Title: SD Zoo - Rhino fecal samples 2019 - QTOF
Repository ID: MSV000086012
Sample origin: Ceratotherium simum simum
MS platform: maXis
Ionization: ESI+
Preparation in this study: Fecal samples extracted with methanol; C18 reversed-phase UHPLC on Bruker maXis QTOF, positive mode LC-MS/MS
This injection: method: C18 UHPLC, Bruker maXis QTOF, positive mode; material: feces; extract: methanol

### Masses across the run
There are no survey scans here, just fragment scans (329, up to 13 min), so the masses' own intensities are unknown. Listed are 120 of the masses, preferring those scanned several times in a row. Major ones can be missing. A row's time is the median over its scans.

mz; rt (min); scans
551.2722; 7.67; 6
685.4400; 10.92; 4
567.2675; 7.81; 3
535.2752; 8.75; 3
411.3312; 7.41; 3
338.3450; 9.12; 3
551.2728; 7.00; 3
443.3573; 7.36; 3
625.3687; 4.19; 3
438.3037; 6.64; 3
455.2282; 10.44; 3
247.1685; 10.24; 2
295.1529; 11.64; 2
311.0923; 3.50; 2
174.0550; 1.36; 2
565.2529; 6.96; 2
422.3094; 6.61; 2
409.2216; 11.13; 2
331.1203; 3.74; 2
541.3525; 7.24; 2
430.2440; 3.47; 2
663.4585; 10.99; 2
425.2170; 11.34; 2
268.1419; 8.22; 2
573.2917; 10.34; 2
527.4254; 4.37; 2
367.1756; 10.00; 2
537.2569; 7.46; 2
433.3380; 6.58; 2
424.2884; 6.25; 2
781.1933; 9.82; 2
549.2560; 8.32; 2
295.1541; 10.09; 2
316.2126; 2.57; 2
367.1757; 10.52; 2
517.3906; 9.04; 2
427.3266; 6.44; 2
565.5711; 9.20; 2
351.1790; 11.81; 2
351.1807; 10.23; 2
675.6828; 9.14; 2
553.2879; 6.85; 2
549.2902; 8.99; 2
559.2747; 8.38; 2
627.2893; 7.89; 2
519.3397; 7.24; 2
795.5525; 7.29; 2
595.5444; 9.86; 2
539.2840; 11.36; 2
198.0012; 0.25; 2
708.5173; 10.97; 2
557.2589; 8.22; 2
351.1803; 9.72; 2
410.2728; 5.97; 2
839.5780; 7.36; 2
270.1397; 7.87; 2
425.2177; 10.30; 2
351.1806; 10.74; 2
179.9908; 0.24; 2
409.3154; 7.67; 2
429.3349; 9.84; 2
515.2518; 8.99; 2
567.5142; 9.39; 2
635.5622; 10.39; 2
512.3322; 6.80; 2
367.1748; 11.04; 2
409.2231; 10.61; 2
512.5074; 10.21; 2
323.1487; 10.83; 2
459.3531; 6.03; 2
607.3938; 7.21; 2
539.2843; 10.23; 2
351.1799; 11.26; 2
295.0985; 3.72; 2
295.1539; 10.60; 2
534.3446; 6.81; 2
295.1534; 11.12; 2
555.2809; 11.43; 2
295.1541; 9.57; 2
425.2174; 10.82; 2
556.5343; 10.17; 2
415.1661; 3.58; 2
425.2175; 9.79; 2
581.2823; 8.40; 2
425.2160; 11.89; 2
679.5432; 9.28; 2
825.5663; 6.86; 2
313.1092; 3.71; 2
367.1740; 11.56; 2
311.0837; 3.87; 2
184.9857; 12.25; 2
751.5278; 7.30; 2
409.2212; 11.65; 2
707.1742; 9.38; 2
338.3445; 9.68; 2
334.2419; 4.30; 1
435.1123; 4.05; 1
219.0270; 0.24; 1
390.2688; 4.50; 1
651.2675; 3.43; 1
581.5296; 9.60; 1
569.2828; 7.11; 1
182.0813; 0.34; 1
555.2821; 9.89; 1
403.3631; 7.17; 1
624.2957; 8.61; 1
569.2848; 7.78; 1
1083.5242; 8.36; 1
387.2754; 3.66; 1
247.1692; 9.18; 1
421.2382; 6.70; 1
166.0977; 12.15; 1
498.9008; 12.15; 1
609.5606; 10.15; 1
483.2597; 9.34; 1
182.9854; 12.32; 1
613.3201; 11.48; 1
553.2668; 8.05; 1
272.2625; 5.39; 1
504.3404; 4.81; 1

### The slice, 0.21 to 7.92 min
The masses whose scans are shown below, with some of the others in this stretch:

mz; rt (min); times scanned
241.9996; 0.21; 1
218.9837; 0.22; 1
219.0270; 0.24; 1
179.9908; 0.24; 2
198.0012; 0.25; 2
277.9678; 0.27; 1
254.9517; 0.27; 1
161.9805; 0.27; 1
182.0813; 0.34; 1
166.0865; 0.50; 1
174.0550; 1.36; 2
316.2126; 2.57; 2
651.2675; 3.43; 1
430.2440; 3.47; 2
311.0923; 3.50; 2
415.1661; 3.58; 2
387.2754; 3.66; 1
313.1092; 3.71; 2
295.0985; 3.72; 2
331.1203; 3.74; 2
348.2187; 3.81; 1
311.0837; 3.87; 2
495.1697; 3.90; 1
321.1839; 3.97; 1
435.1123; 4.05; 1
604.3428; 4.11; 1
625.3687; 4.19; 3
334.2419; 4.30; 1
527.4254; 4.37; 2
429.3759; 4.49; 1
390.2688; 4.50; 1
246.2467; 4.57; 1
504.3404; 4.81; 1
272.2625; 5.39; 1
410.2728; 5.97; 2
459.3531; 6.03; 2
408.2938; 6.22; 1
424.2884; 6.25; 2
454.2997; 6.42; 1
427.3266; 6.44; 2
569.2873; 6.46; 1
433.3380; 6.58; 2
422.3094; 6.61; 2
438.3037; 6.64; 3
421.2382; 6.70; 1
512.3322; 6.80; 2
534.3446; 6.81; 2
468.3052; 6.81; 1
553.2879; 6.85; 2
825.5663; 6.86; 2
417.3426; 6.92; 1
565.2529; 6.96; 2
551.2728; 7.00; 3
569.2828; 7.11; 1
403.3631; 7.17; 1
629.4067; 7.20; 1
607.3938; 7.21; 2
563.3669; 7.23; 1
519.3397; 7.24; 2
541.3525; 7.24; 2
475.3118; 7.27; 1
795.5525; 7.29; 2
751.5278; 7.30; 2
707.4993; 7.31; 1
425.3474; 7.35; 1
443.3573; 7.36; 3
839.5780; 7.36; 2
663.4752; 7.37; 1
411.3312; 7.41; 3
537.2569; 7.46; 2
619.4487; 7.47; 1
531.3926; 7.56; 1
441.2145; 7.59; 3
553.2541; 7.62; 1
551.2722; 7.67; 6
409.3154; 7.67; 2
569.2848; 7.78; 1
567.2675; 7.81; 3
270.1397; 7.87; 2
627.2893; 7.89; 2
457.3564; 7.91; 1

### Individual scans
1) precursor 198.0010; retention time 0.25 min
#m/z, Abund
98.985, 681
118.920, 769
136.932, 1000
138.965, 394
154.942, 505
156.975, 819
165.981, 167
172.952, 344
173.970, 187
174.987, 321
Likely inorganic or metal-containing ion. (p = 0.80)

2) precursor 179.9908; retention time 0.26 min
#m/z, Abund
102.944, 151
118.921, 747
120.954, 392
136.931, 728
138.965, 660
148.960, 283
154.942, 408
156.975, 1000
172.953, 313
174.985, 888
Likely inorganic or metal-containing ion. (p = 0.80)

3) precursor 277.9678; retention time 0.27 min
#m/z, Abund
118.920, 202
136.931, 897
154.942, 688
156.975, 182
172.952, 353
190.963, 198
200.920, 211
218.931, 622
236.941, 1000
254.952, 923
Likely inorganic or metal-containing ion. (p = 0.80)

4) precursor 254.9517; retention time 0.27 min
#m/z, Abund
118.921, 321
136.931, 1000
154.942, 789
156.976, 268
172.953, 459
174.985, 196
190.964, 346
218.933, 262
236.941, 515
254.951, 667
Likely inorganic or metal-containing ion. (p = 0.80)

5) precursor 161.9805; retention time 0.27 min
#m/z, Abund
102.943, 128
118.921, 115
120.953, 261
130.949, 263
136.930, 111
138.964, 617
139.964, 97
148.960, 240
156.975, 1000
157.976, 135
Likely inorganic or metal-containing ion. (p = 0.80)

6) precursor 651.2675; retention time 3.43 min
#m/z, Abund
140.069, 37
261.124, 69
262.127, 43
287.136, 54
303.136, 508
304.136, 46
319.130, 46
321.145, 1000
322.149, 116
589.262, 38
Tentative composition C33H39N4O10+. (p = 0.64).
Peaks: 321.145 = C16H21N2O5+; 319.130 = C16H19N2O5+; 261.124 = C14H17N2O3+

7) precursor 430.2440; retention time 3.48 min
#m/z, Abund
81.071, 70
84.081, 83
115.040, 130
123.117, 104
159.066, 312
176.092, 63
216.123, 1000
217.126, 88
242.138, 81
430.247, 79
Likely COC(=O)CCC(=O)OCCN1C(C)(C)CC(OC(=O)CCC(=O)OC)CC1(C)C (C21H35NO8, [M+H]+). (p = 0.78).
Peaks: 430.247 = C21H36NO8+ (precursor); 242.138 = C12H20NO4+; 216.123 = C10H18NO4+; 176.092 = C7H14NO4+; 159.066 = C7H11O4+; 123.117 = C9H15+; 115.040 = C5H7O3+; 84.081 = C5H10N+ tetrahydropyridinium (piperidine type)
Candidates for C21H35NO8 [M+H]+, with the chance of each: COC(=O)CCC(=O)OCCN1C(C)(C)CC(OC(=O)CCC(=O)OC)CC1(C)C (0.78); none of these (0.22)

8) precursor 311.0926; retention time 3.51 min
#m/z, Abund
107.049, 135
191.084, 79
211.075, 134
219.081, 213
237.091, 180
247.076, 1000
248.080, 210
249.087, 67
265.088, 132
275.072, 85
Ion C18H15O5+, likely [M+H]+ of C18H14O5; structure open. (p = 0.87).
Peaks: 275.072 = C18H11O3+ (2 H2O lost); 265.088 = C17H13O3+ (CH2O2 lost); 247.076 = C17H11O2+ (CH2O2 + H2O lost); 237.091 = C16H13O2+ (C2H2O3 lost); 219.081 = C16H11O+ (C2H4O4 lost); 211.075 = C14H11O2+; 107.049 = C7H7O+

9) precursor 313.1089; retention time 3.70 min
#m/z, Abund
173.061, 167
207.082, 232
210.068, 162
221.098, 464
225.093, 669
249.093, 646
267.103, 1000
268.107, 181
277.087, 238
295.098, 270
Ion C18H17O5+, likely [M+H]+ of C18H16O5; structure open. (p = 0.90).
Peaks: 295.098 = C18H15O4+ (H2O lost); 277.087 = C18H13O3+ (2 H2O lost); 267.103 = C17H15O3+ (CH2O2 lost); 249.093 = C17H13O2+ (CH2O2 + H2O lost); 225.093 = C15H13O2+ (C3H4O3 lost); 221.098 = C16H13O+ (C2H4O4 lost); 207.082 = C15H11O+; 173.061 = C11H9O2+

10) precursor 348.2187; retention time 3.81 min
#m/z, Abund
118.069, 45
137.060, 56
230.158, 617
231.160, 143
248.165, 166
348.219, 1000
The ion is C20H30NO4+.

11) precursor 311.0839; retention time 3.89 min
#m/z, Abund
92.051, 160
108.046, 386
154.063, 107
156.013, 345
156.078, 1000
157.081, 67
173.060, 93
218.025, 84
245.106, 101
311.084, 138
Likely Sulfadimethoxine, COc1cc(NS(=O)(=O)c2ccc(N)cc2)nc(OC)n1 (C12H14N4O4S, [M+H]+). (p = 0.79).
Peaks: 311.084 = C12H15N4O4S+ (precursor); 108.046 = C6H6NO+; 92.051 = C6H6N+
Candidates for C12H14N4O4S [M+H]+, with the chance of each: Sulfadimethoxine, COc1cc(NS(=O)(=O)c2ccc(N)cc2)nc(OC)n1 (0.79); sulphamoprine, COc1cc(OC)nc(NS(=O)(=O)c2ccc(N)cc2)n1 (0.09); Sulfadoxine, COc1ncnc(NS(=O)(=O)c2ccc(N)cc2)c1OC (0.05); none of these (0.07)

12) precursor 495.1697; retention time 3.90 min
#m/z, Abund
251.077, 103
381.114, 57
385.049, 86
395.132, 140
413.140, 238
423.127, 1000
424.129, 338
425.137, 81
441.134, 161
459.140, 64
Tentative composition C27H27O9+.

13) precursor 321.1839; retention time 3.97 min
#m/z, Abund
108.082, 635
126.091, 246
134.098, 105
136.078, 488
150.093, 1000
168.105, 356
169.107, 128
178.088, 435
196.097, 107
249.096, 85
Tentative composition C17H25N2O4+. A better scan would help confirm this. Some main peaks are unassigned, so the spectrum may be mixed.

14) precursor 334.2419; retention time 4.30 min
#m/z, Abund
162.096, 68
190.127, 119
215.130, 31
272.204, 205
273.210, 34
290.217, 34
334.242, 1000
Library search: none. Formula candidates: C17H36NO3S+, score 0.21.

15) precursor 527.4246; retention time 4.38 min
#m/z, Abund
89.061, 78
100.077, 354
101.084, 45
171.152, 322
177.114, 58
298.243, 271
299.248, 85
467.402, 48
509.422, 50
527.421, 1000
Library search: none. Formula: undetermined. Losses from the precursor: C2H4O2 to 467.402. Small ions: 100.077 C5H10NO+.

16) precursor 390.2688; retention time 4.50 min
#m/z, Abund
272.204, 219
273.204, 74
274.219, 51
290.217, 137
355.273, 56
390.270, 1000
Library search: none. Formula candidates: C20H40NO4S+, score 0.62. Top candidate: [M+H]+ of C20H39NO4S. Assuming C20H40NO4S+: assigned ions: 290.217 C15H32NO2S+, 274.219 C15H32NOS+, 273.204 C15H29O4+, 272.204 C15H30NOS+.

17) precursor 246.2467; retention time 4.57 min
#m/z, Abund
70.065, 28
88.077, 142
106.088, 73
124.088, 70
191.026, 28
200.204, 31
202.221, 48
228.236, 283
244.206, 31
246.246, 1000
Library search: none. Formula: undetermined. Losses from the precursor: H2O to 228.236, C2H6O to 200.204.

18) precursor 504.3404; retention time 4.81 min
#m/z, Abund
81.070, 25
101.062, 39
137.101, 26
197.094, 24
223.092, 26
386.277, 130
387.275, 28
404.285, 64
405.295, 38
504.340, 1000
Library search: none. Formula: undetermined. Small ions: 81.070 C6H9+.

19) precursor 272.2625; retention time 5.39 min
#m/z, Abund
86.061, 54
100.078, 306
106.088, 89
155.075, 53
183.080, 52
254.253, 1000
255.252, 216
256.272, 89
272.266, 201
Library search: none. Formula: undetermined. Losses from the precursor: H2O to 254.253.

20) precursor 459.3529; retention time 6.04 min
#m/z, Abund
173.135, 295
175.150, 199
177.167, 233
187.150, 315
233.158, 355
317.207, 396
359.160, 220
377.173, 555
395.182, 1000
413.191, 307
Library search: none. Formula: undetermined.

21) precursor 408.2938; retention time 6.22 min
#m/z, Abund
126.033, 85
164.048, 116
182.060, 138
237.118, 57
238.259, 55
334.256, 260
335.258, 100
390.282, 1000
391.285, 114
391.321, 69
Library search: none. Formula candidates: C24H42NO2S+, score 0.69. Top candidate: [M+H]+ of C24H41NO2S. Assuming C24H42NO2S+: fragment formulas: 390.282 C24H40NOS+, 334.256 C21H36NS+. Losses from the precursor: H2O to 390.282.

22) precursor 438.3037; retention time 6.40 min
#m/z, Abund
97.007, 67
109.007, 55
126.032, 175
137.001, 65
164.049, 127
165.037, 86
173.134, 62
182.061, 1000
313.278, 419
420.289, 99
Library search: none. Formula: undetermined.

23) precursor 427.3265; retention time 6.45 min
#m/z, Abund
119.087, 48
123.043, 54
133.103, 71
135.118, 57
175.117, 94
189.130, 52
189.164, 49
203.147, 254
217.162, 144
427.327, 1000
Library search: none. Formula: undetermined. Small ions: 135.118 C10H15+, 119.087 C9H11+.

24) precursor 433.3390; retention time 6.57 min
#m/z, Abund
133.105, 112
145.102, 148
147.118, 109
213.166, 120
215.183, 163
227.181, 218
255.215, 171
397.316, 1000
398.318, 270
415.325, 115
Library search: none. Formula: undetermined. Losses from the precursor: 2 H2O to 397.316. Small ions: 145.102 C11H13+.

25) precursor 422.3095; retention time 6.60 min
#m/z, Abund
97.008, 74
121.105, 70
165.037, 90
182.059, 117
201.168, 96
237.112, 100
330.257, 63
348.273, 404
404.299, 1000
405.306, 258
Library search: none. Formula candidates: C21H44NO7+, score 0.79; C25H44NO2S+, score 0.20. Top candidate: [M+H]+ of C21H43NO7. Assuming C21H44NO7+: assigned ions: 404.299 C21H42NO6+, 348.273 C18H38NO5+. Losses from the precursor: H2O to 404.299.

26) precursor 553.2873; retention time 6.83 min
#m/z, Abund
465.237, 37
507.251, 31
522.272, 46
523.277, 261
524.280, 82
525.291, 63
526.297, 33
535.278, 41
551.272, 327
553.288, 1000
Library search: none. Formula candidates: C25H45O13+, score 0.70. Top candidate: [M+H]+ of C25H44O13. Assuming C25H45O13+: assigned ions: 535.278 C25H43O12+, 525.291 C24H45O12+, 523.277 C24H43O12+, 465.237 C21H37O11+. Losses from the precursor: H2O to 535.278, CO to 525.291, CH2O to 523.277.

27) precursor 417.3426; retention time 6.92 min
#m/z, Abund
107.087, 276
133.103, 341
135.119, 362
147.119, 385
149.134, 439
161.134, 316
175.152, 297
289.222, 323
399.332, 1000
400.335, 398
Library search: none. Formula: undetermined. Losses from the precursor: H2O to 399.332.

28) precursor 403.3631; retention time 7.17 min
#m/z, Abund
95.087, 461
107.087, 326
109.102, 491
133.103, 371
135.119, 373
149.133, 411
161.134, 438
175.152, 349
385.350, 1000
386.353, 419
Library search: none. Formula: undetermined. Small ions: 149.133 C11H17+, 109.102 C8H13+, 107.087 C8H11+, 95.087 C7H11+.

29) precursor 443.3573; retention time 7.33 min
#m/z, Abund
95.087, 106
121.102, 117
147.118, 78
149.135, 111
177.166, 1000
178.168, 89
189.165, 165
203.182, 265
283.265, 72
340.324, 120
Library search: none. Formula: undetermined. Small ions: 121.102 C9H13+.

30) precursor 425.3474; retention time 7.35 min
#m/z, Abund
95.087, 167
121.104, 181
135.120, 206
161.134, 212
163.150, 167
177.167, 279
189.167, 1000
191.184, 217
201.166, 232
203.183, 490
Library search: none. Formula: undetermined. Small ions: 161.134 C12H17+.

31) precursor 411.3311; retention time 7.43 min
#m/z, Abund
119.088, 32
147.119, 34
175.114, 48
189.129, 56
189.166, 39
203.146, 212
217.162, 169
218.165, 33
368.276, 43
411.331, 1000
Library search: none. Formula: undetermined.

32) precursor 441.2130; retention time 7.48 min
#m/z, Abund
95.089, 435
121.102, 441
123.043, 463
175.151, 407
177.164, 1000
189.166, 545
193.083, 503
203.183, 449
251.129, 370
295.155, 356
Tentative composition C22H33O9+. A better scan would help confirm this.

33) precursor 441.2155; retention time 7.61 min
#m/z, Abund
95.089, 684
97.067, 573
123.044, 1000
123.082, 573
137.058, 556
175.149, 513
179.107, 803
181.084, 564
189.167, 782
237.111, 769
Tentative composition C22H33O9+. A better scan would help confirm this. Some main peaks are unassigned, so the spectrum may be mixed.

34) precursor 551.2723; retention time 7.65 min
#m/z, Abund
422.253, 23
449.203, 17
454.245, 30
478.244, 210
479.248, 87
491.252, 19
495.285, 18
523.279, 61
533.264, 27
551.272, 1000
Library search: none. Formula candidates: C26H39N4O9+, score 0.22. Losses from the precursor: H2O to 533.264, CO to 523.279.

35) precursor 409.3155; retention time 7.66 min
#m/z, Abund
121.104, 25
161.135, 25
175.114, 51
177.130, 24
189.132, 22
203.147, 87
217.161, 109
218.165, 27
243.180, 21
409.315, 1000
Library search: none. Formula: undetermined.

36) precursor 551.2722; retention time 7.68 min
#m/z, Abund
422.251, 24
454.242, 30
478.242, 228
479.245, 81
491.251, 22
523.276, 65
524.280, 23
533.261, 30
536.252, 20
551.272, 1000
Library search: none. Formula: undetermined. Losses from the precursor: H2O to 533.261, CO to 523.276.

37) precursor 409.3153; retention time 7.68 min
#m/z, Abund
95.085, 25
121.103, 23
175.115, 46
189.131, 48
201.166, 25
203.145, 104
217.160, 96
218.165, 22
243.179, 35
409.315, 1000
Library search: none. Formula: undetermined.

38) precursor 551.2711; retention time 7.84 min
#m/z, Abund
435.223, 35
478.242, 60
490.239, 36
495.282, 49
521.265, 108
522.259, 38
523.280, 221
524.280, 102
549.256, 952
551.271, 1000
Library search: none. Formula candidates: C26H39N4O9+, score 0.14.

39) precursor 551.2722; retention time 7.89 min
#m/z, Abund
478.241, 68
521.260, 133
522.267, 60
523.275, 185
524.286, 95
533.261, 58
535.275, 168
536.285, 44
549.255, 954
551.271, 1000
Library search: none. Formula candidates: C26H39N4O9+, score 0.15; C29H40N2NaO7+, score 0.12. Losses from the precursor: CO to 523.275, CH2O to 521.260.

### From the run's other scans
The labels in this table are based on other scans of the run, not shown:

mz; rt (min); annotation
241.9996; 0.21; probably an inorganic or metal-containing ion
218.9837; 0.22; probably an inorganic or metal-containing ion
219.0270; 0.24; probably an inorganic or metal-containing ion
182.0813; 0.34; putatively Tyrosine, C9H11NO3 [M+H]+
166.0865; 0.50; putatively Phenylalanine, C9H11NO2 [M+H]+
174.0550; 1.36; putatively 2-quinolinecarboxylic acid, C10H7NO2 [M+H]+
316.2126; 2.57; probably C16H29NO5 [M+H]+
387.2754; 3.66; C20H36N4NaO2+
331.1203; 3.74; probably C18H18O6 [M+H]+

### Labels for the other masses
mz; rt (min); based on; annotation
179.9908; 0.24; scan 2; probably an inorganic or metal-containing ion
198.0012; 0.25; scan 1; probably an inorganic or metal-containing ion
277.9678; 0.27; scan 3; probably an inorganic or metal-containing ion
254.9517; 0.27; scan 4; probably an inorganic or metal-containing ion
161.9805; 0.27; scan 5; probably an inorganic or metal-containing ion
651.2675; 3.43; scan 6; tentatively C33H39N4O10+
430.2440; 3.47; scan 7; likely COC(=O)CCC(=O)OCCN1C(C)(C)CC(OC(=O)CCC(=O)OC)CC1(C)C, C21H35NO8 [M+H]+, usually a lab contaminant
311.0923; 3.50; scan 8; probably C18H14O5 [M+H]+
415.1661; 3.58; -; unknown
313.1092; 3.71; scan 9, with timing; probably [M+H-H2O]+ of the molecule that gives 331.1203 (C18H18O6)
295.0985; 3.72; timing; probably [M+H-2H2O]+ of the molecule that gives 331.1203 (C18H18O6)
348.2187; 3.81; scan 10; probably C20H30NO4+
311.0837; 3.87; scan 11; likely Sulfadimethoxine, C12H14N4O4S [M+H]+, often an added standard
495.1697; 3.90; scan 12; tentatively C27H27O9+
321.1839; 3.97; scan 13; tentatively C17H25N2O4+ (the spectrum may be mixed)
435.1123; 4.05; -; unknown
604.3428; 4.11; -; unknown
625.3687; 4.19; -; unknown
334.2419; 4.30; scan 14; unknown
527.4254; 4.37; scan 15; unknown
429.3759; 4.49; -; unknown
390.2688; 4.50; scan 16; unknown
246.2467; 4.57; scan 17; unknown
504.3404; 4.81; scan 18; unknown
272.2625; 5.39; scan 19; unknown
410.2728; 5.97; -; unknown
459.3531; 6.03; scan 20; unknown
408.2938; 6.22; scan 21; unknown
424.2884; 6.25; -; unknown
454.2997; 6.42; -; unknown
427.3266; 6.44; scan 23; unknown
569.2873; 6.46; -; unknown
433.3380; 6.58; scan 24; unknown
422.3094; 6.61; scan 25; unknown
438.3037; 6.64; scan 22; unknown
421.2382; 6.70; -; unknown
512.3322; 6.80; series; likely an ethoxylated polymer, in a series 44.026 Da apart in neutral mass
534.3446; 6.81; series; likely an ethoxylated polymer, in a series 44.026 Da apart in neutral mass
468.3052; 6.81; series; likely an ethoxylated polymer, in a series 44.026 Da apart in neutral mass
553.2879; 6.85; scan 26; unknown
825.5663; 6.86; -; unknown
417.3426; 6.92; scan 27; unknown
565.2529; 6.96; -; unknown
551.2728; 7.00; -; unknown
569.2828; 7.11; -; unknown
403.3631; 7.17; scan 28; unknown
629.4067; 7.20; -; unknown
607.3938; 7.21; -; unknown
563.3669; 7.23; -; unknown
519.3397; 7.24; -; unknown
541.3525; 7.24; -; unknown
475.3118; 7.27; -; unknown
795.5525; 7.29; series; likely an ethoxylated polymer, in a series 44.026 Da apart in neutral mass
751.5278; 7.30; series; likely an ethoxylated polymer, in a series 44.026 Da apart in neutral mass
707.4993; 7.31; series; likely an ethoxylated polymer, in a series 44.026 Da apart in neutral mass
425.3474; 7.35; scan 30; unknown
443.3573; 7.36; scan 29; unknown
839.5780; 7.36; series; likely an ethoxylated polymer, in a series 44.026 Da apart in neutral mass
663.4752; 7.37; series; likely an ethoxylated polymer, in a series 44.026 Da apart in neutral mass
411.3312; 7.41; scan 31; unknown
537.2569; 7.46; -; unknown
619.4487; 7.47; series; likely an ethoxylated polymer, in a series 44.026 Da apart in neutral mass
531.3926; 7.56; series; likely an ethoxylated polymer, in a series 44.026 Da apart in neutral mass
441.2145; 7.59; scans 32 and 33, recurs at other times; tentatively C22H33O9+ (perhaps background, or a peak's tail)
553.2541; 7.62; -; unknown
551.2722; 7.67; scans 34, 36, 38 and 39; unknown
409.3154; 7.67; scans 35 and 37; unknown
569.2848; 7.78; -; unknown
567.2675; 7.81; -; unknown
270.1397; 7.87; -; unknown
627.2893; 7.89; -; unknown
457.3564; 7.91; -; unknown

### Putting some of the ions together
- At 3.74 min, 3 masses probably come from one molecule, C18H18O6: 331.1203 [M+H]+, 313.1092 [M+H-H2O]+ and 295.0985 [M+H-2H2O]+.